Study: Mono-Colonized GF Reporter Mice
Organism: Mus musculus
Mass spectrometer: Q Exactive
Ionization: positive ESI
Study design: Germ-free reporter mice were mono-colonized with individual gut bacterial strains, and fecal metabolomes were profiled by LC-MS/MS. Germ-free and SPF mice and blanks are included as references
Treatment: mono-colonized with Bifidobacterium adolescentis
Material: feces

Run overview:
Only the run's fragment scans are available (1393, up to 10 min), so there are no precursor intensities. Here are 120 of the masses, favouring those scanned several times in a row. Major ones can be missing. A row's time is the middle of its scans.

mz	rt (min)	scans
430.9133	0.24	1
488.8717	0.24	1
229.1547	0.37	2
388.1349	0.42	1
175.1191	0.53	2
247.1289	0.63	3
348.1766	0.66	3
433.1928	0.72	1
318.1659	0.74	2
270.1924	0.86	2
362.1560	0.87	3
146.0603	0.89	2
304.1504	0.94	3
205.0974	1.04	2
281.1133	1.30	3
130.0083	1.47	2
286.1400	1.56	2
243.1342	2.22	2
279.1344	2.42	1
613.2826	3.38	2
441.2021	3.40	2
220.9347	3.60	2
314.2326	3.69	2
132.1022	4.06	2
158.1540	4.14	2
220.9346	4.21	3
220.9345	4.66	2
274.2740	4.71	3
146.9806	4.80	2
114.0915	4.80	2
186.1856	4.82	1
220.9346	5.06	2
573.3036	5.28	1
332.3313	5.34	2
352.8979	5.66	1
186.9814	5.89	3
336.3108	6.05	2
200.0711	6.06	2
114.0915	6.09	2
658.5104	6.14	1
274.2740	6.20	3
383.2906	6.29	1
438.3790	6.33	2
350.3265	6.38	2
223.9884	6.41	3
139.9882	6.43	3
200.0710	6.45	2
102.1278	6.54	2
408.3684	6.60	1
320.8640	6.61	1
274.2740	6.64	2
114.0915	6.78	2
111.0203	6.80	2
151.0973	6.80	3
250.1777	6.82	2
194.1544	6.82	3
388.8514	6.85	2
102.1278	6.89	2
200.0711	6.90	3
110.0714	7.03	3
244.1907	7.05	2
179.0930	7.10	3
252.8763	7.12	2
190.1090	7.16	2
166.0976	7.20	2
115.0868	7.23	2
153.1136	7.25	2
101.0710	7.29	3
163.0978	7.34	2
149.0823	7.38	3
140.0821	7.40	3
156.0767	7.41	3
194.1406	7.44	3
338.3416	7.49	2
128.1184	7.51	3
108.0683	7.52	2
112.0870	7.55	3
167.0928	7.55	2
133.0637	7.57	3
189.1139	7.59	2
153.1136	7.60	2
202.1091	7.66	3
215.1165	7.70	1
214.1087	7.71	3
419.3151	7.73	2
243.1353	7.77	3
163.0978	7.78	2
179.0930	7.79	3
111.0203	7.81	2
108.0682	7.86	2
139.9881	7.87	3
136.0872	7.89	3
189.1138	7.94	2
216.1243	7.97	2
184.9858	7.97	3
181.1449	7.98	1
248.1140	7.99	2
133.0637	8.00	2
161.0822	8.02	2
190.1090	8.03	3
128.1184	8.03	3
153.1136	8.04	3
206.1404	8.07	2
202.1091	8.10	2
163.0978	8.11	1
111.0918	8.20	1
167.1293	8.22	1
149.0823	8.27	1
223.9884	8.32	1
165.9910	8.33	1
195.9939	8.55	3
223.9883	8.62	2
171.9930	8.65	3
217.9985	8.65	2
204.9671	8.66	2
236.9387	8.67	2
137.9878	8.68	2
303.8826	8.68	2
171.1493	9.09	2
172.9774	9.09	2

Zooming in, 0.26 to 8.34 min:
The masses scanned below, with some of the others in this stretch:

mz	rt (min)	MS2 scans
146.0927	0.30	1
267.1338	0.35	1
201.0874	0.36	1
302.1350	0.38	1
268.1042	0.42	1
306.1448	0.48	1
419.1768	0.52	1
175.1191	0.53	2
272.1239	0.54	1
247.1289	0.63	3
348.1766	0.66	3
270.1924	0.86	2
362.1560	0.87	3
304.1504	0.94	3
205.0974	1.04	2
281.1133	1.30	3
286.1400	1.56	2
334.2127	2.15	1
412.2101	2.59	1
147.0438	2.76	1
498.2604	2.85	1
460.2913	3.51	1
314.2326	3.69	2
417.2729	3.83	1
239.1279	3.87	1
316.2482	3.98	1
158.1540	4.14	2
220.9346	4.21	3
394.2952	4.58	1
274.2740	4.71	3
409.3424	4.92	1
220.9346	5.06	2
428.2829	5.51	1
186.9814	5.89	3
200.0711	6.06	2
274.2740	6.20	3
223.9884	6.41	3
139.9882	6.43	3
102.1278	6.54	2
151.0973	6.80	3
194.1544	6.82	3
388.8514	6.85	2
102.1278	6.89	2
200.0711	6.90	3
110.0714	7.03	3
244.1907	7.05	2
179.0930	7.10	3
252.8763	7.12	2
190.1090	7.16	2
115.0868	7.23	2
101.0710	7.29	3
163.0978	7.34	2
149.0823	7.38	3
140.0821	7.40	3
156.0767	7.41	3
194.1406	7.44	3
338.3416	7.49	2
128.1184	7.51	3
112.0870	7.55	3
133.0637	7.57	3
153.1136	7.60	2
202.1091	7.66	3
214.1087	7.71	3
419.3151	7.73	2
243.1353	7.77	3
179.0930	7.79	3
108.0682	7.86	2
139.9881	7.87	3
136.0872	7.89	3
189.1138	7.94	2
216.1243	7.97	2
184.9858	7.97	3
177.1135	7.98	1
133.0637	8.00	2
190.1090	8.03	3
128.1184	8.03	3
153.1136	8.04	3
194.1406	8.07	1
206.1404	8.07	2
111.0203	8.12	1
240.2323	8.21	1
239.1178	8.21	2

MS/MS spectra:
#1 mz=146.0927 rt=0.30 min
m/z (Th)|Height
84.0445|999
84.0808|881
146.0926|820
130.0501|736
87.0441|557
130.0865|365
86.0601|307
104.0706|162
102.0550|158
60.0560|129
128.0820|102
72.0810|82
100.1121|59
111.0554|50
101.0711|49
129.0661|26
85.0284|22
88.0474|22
Ion C5H12N3O2+, likely [M+H]+ of C5H11N3O2; structure open.
Candidates for C5H11N3O2 [M+H]+, with the chance of each: 4-guanidinobutanoic acid, NC(N)=NCCCC(=O)O, p=0.29 | none of these, p=0.71
Peak assignments: 72.0810 C4H10N+ loss of CH2N2O2 | 84.0445 C4H6NO+ loss of CH6N2O | 86.0601 C4H8NO+ loss of CH4N2O | 87.0441 C4H7O2+ loss of CH5N3 | 101.0711 C4H9N2O+ loss of CH3NO | 102.0550 C4H8NO2+ loss of CH4N2 | 104.0706 C4H10NO2+ loss of CH2N2 | 111.0554 C5H7N2O+ loss of H2O + NH3 | 128.0820 C5H10N3O+ loss of H2O | 146.0926 C5H12N3O2+ precursor

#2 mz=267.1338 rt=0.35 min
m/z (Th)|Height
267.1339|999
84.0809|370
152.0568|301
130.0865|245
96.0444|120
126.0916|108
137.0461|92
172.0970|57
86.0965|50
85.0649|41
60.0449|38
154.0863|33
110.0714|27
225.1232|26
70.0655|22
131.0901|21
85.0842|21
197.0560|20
The ion is C13H19N2O4+. Likely class: Carboxylic acids and derivatives.
Candidates for C13H18N2O4 [M+H]+, with the chance of each: CC(=O)NC(CCCCn1ccc(=O)cc1)C(=O)O (in silico), p=0.12 | CC(=O)NC(CCCC[n+]1cccc(O)c1)C(=O)[O-] (in silico), p=0.03 | none of these, p=0.85
Peak assignments: 60.0449 C2H6NO+ | 70.0655 C4H8N+ | 84.0809 C5H10N+ | 85.0649 C5H9O+ | 86.0965 C5H12N+ | 96.0444 C5H6NO+ | 126.0916 C7H12NO+ | 130.0865 C6H12NO2+ | 154.0863 C8H12NO2+ | 172.0970 C8H14NO3+ loss of C5H5NO | 197.0560 C8H9N2O4+ loss of C5H10 | 225.1232 C11H17N2O3+ loss of C2H2O | 267.1339 C13H19N2O4+ precursor

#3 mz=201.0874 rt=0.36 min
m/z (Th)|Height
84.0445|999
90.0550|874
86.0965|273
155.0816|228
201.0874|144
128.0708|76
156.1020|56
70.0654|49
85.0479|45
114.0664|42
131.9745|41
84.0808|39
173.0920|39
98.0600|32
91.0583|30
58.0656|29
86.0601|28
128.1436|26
The ion is C8H13N2O4+. Likely class: Carboxylic acids and derivatives.
Peak assignments: 70.0654 C4H8N+ | 84.0445 C4H6NO+ | 86.0965 C5H12N+ | 90.0550 C3H8NO2+ | 128.0708 C6H10NO2+ loss of C2H3NO2 | 155.0816 C7H11N2O2+ loss of CH2O2 | 201.0874 C8H13N2O4+ precursor

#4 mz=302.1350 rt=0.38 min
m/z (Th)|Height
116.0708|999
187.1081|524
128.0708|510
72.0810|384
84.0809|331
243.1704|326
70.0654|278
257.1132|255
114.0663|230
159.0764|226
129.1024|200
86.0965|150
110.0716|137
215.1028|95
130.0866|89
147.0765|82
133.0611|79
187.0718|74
Ion C12H20N3O6+, likely [M+H]+ of C12H19N3O6; structure open.
Candidates for C12H19N3O6 [M+H]+, with the chance of each: Asp-Ala-Pro, CC(NC(=O)C(N)CC(=O)O)C(=O)N1CCCC1C(=O)O, p=0.49 | Ala-Asp-Pro, CC(N)C(=O)NC(CC(=O)O)C(=O)N1CCCC1C(=O)O, p=0.03 | none of these, p=0.48
Peak assignments: 70.0654 C4H8N+ | 72.0810 C4H10N+ | 84.0809 C5H10N+ | 86.0965 C5H12N+ | 110.0716 C5H8N3+ | 114.0663 C4H8N3O+ | 116.0708 C5H10NO2+ | 128.0708 C6H10NO2+ | 129.1024 C6H13N2O+ | 130.0866 C6H12NO2+ | 133.0611 C4H9N2O3+ | 147.0765 C5H11N2O3+ | 159.0764 C6H11N2O3+ | 187.0718 C7H11N2O4+ | 187.1081 C8H15N2O3+ | 215.1028 C9H15N2O4+ loss of C3H5NO2 | 257.1132 C11H17N2O5+ loss of CH3NO

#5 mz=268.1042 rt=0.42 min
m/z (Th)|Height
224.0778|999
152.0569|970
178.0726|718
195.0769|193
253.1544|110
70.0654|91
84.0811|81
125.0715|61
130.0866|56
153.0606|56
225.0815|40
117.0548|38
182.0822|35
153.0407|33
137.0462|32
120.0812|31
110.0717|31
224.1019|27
Ion C10H14N5O4+, likely [M+H]+ of C10H13N5O4; structure open.
Peak assignments: 70.0654 C4H8N+ | 84.0811 C5H10N+ | 125.0715 C6H9N2O+ | 130.0866 C6H12NO2+ | 152.0569 C5H6N5O+ | 178.0726 C7H8N5O+ loss of C3H6O3 | 195.0769 C9H11N2O3+ loss of CH3N3O | 224.0778 C8H10N5O3+ loss of C2H4O

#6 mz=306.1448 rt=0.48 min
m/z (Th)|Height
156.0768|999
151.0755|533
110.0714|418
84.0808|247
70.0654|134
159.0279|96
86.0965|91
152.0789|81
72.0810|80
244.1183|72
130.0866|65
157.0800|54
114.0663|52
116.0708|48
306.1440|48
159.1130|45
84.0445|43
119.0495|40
Ion C15H20N3O4+, likely [M+H]+ of C15H19N3O4; structure open.
Candidates for C15H19N3O4 [M+H]+, with the chance of each: COc1cc(C(C)NC(Cc2cnc[nH]2)C(=O)O)ccc1O (in silico), p=0.16 | none of these, p=0.84
Peak assignments: 70.0654 C4H8N+ | 72.0810 C4H10N+ | 84.0445 C4H6NO+ | 84.0808 C5H10N+ | 86.0965 C5H12N+ | 110.0714 C5H8N3+ | 114.0663 C4H8N3O+ | 116.0708 C5H10NO2+ | 119.0495 C8H7O+ | 130.0866 C6H12NO2+ | 151.0755 C9H11O2+ | 156.0768 C6H10N3O2+ | 159.1130 C7H15N2O2+ | 306.1440 C15H20N3O4+ precursor

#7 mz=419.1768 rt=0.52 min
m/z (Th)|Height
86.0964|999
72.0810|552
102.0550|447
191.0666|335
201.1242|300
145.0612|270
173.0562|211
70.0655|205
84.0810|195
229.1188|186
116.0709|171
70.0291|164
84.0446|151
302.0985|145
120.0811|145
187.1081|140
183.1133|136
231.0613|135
Ion C16H27N4O9+, likely [M+H]+ of C16H26N4O9; structure open.
Peak assignments: 70.0291 C3H4NO+ | 70.0655 C4H8N+ | 72.0810 C4H10N+ | 84.0446 C4H6NO+ | 84.0810 C5H10N+ | 86.0964 C5H12N+ | 102.0550 C4H8NO2+ | 116.0709 C5H10NO2+ | 120.0811 C8H10N+ | 145.0612 C5H9N2O3+ | 173.0562 C6H9N2O4+ | 183.1133 C9H15N2O2+ | 187.1081 C8H15N2O3+ | 191.0666 C6H11N2O5+ | 201.1242 C9H17N2O3+ | 229.1188 C10H17N2O4+ | 231.0613 C8H11N2O6+ | 302.0985 C11H16N3O7+

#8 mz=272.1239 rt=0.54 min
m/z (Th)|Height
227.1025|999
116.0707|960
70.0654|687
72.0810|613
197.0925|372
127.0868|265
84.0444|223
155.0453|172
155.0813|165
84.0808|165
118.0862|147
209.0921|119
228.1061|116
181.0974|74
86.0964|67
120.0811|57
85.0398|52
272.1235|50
The ion is C11H18N3O5+.
Peak assignments: 70.0654 C4H8N+ | 72.0810 C4H10N+ | 84.0444 C4H6NO+ | 84.0808 C5H10N+ | 85.0398 C3H5N2O+ | 86.0964 C5H12N+ | 116.0707 C5H10NO2+ | 118.0862 C5H12NO2+ | 120.0811 C8H10N+ | 127.0868 C6H11N2O+ | 155.0453 C6H7N2O3+ | 155.0813 C7H11N2O2+ | 181.0974 C9H13N2O2+ loss of C2H5NO3 | 197.0925 C9H13N2O3+ loss of C2H5NO2 | 209.0921 C10H13N2O3+ loss of CH5NO2 | 227.1025 C10H15N2O4+ loss of CH3NO | 272.1235 C11H18N3O5+ precursor

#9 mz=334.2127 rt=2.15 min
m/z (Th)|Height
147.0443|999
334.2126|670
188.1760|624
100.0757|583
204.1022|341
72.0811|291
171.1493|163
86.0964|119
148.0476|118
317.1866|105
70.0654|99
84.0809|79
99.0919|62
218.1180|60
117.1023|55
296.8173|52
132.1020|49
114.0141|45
The ion is C18H28N3O3+. Likely class: Cinnamic acids and derivatives.
Peak assignments: 70.0654 C4H8N+ | 72.0811 C4H10N+ | 84.0809 C5H10N+ | 86.0964 C5H12N+ | 99.0919 C5H11N2+ | 100.0757 C5H10NO+ | 117.1023 C5H13N2O+ | 132.1020 C6H14NO2+ | 147.0443 C9H7O2+ | 171.1493 C9H19N2O+ | 188.1760 C9H22N3O+ | 204.1022 C12H14NO2+ | 218.1180 C13H16NO2+ | 317.1866 C18H25N2O3+ loss of NH3 | 334.2126 C18H28N3O3+ precursor

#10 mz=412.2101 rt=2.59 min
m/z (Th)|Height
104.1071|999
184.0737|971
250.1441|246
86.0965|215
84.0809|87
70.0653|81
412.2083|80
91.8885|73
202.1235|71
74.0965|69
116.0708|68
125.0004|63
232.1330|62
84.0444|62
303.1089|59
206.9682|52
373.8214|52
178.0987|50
Ion C17H35NO8P+, likely [M+H]+ of C17H34NO8P; structure open.
Peak assignments: 70.0653 C4H8N+ | 74.0965 C4H12N+ | 84.0444 C4H6NO+ | 84.0809 C5H10N+ | 86.0965 C5H12N+ | 104.1071 C5H14NO+ | 116.0708 C5H10NO2+ | 125.0004 C2H6O4P+ | 184.0737 C5H15NO4P+ | 202.1235 C13H16NO+ | 206.9682 C5H4O7P+ | 232.1330 C14H18NO2+ | 250.1441 C14H20NO3+ | 412.2083 C17H35NO8P+ precursor

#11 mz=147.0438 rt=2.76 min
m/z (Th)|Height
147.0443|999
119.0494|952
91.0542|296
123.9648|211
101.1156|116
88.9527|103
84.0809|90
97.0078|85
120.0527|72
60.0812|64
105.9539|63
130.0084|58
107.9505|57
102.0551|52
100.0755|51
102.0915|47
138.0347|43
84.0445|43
The ion is C9H7O2+.
Peak assignments: 91.0542 C7H7+ loss of C2O2 | 119.0494 C8H7O+ loss of CO | 147.0443 C9H7O2+ precursor

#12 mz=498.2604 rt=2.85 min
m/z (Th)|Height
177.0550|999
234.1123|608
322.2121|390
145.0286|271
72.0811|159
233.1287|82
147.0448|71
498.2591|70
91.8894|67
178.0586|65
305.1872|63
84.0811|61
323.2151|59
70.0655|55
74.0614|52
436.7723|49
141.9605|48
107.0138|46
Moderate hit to Di-feruloyl-spermidine, COc1cc(C=CC(=O)NCCCCNCCCNC(=O)C=Cc2ccc(O)c(OC)c2)ccc1O; C27H35N3O6 as [M+H]+. The formula is firmer than the structure.
Peak assignments: 145.0286 C9H5O2+ | 177.0550 C10H9O3+ | 234.1123 C13H16NO3+ | 305.1872 C17H25N2O3+ | 322.2121 C17H28N3O3+ | 498.2591 C27H36N3O6+ precursor

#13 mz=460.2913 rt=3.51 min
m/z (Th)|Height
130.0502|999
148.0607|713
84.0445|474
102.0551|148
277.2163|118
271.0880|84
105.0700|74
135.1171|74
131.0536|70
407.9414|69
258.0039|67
Ion C23H42NO8+, likely [M+H]+ of C23H41NO8; structure open. Likely class: Carboxylic acids and derivatives.
Peak assignments: 84.0445 C4H6NO+ | 102.0551 C4H8NO2+ | 105.0700 C8H9+ | 130.0502 C5H8NO3+ | 135.1171 C10H15+ | 148.0607 C5H10NO4+ | 277.2163 C18H29O2+

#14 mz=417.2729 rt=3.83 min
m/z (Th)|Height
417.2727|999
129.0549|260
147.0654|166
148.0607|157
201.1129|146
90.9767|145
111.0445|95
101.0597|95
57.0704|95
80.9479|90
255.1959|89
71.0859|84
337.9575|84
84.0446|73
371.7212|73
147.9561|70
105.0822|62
The ion is C22H38N2NaO4+. Another ion of the same compound would help confirm this.
Peak assignments: 57.0704 C4H9+ | 71.0859 C5H11+ | 84.0446 C4H6NO+ | 101.0597 C5H9O2+ | 111.0445 C6H7O2+ | 129.0549 C6H9O3+ | 147.0654 C6H11O4+ | 148.0607 C5H10NO4+ | 201.1129 C10H17O4+ | 255.1959 C15H27O3+ | 417.2727 C22H38N2NaO4+ precursor

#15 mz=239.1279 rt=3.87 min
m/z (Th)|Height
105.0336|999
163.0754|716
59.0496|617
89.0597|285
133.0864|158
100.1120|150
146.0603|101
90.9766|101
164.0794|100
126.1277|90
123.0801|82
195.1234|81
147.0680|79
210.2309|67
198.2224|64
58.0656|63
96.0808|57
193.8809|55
Ion C13H19O4+, likely [M+H]+ of C13H18O4; structure open.
Candidates for C13H18O4 [M+H]+, with the chance of each: 2-[2-(2-methoxyethoxy)ethoxy]-1-phenylethanone, COCCOCCOCC(=O)c1ccccc1, p=0.14 | 1-(2-hydroxypropoxy)propan-2-yl benzoate, CC(O)COCC(C)OC(=O)c1ccccc1, p=0.09 | none of these, p=0.77
Peak assignments: 59.0496 C3H7O+ | 89.0597 C4H9O2+ | 105.0336 C7H5O+ | 123.0801 C8H11O+ | 133.0864 C6H13O3+ | 163.0754 C10H11O2+ loss of C3H8O2

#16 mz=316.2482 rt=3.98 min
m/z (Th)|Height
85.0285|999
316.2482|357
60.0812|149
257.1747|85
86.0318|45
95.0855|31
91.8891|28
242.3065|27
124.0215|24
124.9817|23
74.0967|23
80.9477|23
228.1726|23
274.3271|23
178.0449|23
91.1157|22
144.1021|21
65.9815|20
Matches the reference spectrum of CAR 10:0: C17H33NO4, ion [M+H]+. Class: acylcarnitine.
Peak assignments: 60.0812 C3H10N+ | 85.0285 C4H5O2+ | 95.0855 C7H11+ | 144.1021 C7H14NO2+ | 257.1747 C14H25O4+ loss of C3H9N | 316.2482 C17H34NO4+ precursor

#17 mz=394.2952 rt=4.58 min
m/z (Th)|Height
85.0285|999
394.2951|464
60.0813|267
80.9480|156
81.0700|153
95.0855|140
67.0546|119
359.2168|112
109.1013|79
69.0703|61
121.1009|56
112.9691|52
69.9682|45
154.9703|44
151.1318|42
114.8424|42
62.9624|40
The ion is C23H40NO4+. Likely class: Fatty Acyls.
Peak assignments: 60.0813 C3H10N+ | 67.0546 C5H7+ | 69.0703 C5H9+ | 81.0700 C6H9+ | 85.0285 C4H5O2+ | 95.0855 C7H11+ | 109.1013 C8H13+ | 121.1009 C9H13+ | 394.2951 C23H40NO4+ precursor

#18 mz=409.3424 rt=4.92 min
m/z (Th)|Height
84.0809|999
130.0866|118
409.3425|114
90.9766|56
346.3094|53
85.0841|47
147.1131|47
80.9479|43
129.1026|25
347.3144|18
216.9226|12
Level 3: related to the [M+H]+ ion of Lys-C18:0, CCCCCCCCCCCCCCCCCC(=O)NC(CCCCN)C(=O)O, with -H4 (-4.0313 Da). 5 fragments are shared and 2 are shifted. That gives C24H44N2O3 ([M+H]+). Suggests four fewer hydrogens (two more double bonds or rings). The link is tentative.
Peak assignments: 84.0809 C5H10N+ | 129.1026 C6H13N2O+ | 130.0866 C6H12NO2+ | 147.1131 C6H15N2O2+ | 346.3094 C23H40NO+ loss of CH5NO2 | 409.3425 C24H45N2O3+ precursor

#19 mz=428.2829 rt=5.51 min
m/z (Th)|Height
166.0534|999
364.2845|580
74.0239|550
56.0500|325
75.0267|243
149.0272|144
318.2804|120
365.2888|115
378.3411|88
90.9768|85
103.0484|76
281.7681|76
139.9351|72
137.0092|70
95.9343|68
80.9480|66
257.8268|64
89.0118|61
Ion C23H42NO4S+, likely [M+H]+ of C23H41NO4S; structure open. Likely class: Carboxylic acids and derivatives.
Peak assignments: 56.0500 C3H6N+ | 74.0239 C2H4NO2+ | 149.0272 C5H9O3S+ | 166.0534 C5H12NO3S+ | 318.2804 C21H36NO+ | 364.2845 C22H38NO3+ loss of CH4OS

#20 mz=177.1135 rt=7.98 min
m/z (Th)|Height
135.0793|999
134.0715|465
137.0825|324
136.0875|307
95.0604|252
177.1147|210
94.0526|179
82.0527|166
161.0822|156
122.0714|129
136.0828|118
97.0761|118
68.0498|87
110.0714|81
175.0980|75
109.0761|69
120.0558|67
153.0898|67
The ion is C9H13N4+. Another ion of the same compound would help confirm this.
Peak assignments: 68.0498 C4H6N+ | 94.0526 C5H6N2+• | 95.0604 C5H7N2+ loss of C4H6N2 | 97.0761 C5H9N2+ loss of C4H4N2 | 109.0761 C6H9N2+ loss of C3H4N2 | 110.0714 C5H8N3+ loss of C4H5N | 120.0558 C6H6N3+ loss of C3H7N | 122.0714 C6H8N3+ loss of C3H5N | 134.0715 C7H8N3+ loss of C2H5N | 135.0793 C7H9N3+• | 136.0875 C7H10N3+ loss of C2H3N | 137.0825 C6H9N4+ loss of C3H4 | 161.0822 C8H9N4+ loss of CH4 | 177.1147 C9H13N4+ precursor

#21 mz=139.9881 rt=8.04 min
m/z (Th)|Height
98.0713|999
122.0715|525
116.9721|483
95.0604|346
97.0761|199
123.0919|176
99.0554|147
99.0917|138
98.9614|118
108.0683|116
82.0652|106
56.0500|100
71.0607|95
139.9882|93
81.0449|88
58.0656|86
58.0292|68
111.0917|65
No confident match or formula.

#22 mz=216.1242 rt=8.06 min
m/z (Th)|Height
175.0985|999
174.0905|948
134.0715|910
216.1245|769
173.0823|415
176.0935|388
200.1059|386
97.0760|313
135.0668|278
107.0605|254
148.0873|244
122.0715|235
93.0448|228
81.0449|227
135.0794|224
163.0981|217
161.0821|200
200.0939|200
Tentative composition C11H14N5+. Another ion of the same compound would help confirm this.
Peak assignments: 81.0449 C4H5N2+ | 93.0448 C5H5N2+ | 97.0760 C5H9N2+ | 107.0605 C6H7N2+ | 122.0715 C6H8N3+ loss of C5H6N2 | 134.0715 C7H8N3+ loss of C4H6N2 | 135.0668 C6H7N4+ loss of C5H7N | 135.0794 C7H9N3+• | 148.0873 C8H10N3+ loss of C3H4N2 | 161.0821 C8H9N4+ loss of C3H5N | 163.0981 C8H11N4+ loss of C3H3N | 173.0823 C9H9N4+ loss of C2H5N | 174.0905 C9H10N4+• | 175.0985 C9H11N4+ loss of C2H3N | 176.0935 C8H10N5+ loss of C3H4 | 200.0939 C10H10N5+ loss of CH4 | 200.1059 C11H12N4+• | 216.1245 C11H14N5+ precursor

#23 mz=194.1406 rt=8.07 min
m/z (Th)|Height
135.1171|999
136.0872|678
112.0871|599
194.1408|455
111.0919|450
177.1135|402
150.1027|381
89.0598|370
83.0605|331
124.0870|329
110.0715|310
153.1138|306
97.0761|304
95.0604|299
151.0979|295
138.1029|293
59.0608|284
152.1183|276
Tentative composition C9H16N5+. A better scan would help confirm this.
Peak assignments: 59.0608 C2H7N2+ | 83.0605 C4H7N2+ | 95.0604 C5H7N2+ loss of C4H9N3 | 97.0761 C5H9N2+ loss of C4H7N3 | 110.0715 C5H8N3+ loss of C4H8N2 | 111.0919 C6H11N2+ loss of C3H5N3 | 112.0871 C5H10N3+ loss of C4H6N2 | 124.0870 C6H10N3+ loss of C3H6N2 | 136.0872 C7H10N3+ loss of C2H6N2 | 138.1029 C7H12N3+ loss of C2H4N2 | 150.1027 C8H12N3+ loss of CH4N2 | 151.0979 C7H11N4+ loss of C2H5N | 152.1183 C8H14N3+ loss of CH2N2 | 153.1138 C7H13N4+ loss of C2H3N | 194.1408 C9H16N5+ precursor

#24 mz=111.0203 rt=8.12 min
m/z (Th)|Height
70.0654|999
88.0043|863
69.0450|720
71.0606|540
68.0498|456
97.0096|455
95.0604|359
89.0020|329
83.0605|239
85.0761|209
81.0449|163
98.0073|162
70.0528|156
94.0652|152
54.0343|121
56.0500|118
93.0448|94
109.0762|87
Unassigned.

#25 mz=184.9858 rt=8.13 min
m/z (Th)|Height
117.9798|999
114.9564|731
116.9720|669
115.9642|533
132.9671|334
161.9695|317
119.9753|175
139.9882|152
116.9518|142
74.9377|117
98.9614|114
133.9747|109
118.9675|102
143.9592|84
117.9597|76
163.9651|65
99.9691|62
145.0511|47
Likely inorganic or metal-containing ion.

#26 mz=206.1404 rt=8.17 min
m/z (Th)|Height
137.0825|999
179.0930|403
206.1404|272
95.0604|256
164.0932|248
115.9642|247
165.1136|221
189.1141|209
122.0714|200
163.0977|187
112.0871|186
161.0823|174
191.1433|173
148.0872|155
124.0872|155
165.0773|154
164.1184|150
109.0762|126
Tentative composition C10H16N5+.
Peak assignments: 95.0604 C5H7N2+ | 109.0762 C6H9N2+ loss of C4H7N3 | 112.0871 C5H10N3+ loss of C5H6N2 | 122.0714 C6H8N3+ loss of C4H8N2 | 124.0872 C6H10N3+ loss of C4H6N2 | 137.0825 C6H9N4+ loss of C4H7N | 148.0872 C8H10N3+ loss of C2H6N2 | 161.0823 C8H9N4+ loss of C2H7N | 163.0977 C8H11N4+ loss of C2H5N | 164.0932 C7H10N5+ loss of C3H6 | 164.1184 C9H14N3+ loss of CH2N2 | 165.1136 C8H13N4+ loss of C2H3N | 189.1141 C10H13N4+ loss of NH3 | 206.1404 C10H16N5+ precursor

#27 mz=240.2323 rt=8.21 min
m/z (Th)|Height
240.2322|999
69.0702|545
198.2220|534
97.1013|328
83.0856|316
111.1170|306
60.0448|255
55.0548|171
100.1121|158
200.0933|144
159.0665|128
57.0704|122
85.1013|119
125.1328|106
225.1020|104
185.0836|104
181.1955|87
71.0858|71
The ion is C15H30NO+.
Peak assignments: 55.0548 C4H7+ | 57.0704 C4H9+ | 60.0448 C2H6NO+ | 69.0702 C5H9+ | 71.0858 C5H11+ | 83.0856 C6H11+ | 85.1013 C6H13+ | 97.1013 C7H13+ | 100.1121 C6H14N+ | 111.1170 C8H15+ | 125.1328 C9H17+ | 181.1955 C13H25+ loss of C2H5NO | 198.2220 C13H28N+ loss of C2H2O | 240.2322 C15H30NO+ precursor

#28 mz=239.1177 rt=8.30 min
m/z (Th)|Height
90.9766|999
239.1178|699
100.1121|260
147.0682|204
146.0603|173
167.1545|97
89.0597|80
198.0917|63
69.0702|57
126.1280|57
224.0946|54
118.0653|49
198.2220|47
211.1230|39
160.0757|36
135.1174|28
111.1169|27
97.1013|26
The ion is C15H15N2O+. A better scan would help confirm this.

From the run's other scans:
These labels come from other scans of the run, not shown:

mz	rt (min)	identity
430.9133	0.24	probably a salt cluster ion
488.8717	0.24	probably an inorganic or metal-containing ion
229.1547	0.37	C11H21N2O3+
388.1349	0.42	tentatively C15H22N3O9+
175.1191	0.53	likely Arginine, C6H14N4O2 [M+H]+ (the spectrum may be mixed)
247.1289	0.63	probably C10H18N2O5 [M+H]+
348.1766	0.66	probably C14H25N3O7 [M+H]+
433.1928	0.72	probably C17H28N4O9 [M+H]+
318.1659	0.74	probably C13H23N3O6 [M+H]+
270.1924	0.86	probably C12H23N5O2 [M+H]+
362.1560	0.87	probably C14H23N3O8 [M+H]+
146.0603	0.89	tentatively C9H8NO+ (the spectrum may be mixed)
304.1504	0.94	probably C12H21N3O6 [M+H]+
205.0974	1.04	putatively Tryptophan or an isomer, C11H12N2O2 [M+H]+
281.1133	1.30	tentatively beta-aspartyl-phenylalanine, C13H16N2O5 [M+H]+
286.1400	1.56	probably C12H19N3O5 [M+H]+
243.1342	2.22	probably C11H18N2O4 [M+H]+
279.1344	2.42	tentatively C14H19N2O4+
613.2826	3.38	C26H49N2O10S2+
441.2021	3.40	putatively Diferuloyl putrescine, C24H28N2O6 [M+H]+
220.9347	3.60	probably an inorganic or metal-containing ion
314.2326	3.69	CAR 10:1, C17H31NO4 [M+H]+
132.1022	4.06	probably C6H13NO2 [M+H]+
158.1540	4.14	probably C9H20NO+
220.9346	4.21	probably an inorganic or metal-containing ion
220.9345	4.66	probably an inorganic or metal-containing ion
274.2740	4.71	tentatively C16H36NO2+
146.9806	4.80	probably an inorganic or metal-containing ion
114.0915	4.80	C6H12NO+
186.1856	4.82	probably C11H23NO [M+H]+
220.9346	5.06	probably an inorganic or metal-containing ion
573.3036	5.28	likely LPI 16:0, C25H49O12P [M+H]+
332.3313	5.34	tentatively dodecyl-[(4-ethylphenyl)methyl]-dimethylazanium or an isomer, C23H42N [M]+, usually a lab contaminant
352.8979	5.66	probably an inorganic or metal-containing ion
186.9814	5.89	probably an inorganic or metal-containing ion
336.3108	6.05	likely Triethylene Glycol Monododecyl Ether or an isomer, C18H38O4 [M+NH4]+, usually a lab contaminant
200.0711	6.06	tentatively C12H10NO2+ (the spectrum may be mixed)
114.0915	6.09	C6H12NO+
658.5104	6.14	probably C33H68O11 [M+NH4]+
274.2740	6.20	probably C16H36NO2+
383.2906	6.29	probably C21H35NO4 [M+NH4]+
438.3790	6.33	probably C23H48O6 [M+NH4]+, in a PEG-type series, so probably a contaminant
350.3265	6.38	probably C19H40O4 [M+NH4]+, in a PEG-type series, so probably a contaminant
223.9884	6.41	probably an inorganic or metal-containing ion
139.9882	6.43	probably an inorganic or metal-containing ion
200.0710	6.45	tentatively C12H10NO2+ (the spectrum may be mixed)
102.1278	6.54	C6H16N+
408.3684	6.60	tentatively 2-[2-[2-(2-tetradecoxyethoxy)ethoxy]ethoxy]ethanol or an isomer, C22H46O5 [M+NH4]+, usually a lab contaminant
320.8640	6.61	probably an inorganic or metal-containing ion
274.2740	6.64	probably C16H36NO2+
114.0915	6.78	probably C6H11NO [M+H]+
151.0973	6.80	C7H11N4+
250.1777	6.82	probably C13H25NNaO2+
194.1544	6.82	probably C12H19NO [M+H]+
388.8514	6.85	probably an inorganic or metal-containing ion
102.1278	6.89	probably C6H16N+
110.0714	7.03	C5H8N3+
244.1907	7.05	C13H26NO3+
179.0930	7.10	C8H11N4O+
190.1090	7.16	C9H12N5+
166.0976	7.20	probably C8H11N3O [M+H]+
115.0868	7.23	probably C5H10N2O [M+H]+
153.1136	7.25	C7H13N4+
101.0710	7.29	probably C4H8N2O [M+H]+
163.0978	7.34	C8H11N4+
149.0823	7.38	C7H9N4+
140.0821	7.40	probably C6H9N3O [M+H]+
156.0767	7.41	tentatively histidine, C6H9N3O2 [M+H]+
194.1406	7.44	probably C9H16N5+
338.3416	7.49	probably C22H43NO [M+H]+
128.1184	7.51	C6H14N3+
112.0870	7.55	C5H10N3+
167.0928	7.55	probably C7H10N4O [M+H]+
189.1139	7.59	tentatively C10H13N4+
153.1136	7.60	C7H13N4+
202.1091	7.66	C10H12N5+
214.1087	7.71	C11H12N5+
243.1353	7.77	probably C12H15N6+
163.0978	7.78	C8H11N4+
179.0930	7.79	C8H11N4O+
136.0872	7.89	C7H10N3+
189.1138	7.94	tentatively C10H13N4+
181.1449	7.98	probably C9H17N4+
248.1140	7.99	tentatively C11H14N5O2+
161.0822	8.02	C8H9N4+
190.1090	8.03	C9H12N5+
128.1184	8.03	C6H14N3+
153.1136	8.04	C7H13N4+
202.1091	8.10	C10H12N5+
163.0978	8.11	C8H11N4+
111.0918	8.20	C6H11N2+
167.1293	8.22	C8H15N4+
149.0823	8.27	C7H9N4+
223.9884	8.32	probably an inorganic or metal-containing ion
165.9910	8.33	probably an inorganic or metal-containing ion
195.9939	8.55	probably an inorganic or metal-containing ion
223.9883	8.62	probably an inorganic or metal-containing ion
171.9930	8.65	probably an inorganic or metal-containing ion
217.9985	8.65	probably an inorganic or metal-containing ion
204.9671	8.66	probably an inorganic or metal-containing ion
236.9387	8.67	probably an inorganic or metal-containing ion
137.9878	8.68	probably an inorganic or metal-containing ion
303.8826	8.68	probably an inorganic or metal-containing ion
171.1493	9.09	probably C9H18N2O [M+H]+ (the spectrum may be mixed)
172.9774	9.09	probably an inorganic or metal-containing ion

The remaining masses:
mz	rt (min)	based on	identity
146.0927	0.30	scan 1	probably C5H11N3O2 [M+H]+
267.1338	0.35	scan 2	C13H19N2O4+
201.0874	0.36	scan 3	C8H13N2O4+
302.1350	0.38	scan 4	probably C12H19N3O6 [M+H]+
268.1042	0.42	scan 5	probably C10H13N5O4 [M+H]+
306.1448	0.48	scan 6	probably C15H19N3O4 [M+H]+
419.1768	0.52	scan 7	probably C16H26N4O9 [M+H]+
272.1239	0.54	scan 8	C11H18N3O5+
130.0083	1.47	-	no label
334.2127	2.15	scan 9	C18H28N3O3+
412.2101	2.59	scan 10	probably C17H34NO8P [M+H]+
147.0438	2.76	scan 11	C9H7O2+
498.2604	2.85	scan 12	tentatively Di-feruloyl-spermidine or an isomer, C27H35N3O6 [M+H]+
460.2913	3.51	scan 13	probably C23H41NO8 [M+H]+
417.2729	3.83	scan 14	probably C22H38N2NaO4+
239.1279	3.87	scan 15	probably C13H18O4 [M+H]+
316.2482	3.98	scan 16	putatively CAR 10:0, C17H33NO4 [M+H]+
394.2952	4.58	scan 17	C23H40NO4+
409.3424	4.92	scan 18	probably C24H44N2O3 [M+H]+
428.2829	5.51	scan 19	probably C23H41NO4S [M+H]+
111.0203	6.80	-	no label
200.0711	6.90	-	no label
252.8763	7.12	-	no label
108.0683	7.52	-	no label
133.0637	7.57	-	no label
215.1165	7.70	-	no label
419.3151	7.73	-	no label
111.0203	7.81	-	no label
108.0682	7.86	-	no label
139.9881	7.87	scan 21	no label
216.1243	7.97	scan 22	tentatively C11H14N5+
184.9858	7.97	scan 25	probably an inorganic or metal-containing ion
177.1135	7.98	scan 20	probably C9H13N4+
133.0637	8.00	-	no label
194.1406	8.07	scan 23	tentatively C9H16N5+
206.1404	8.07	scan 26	tentatively C10H16N5+
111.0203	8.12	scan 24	no label
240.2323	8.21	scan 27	C15H30NO+
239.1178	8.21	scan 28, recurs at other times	probably C15H15N2O+ (perhaps background, or a peak's tail)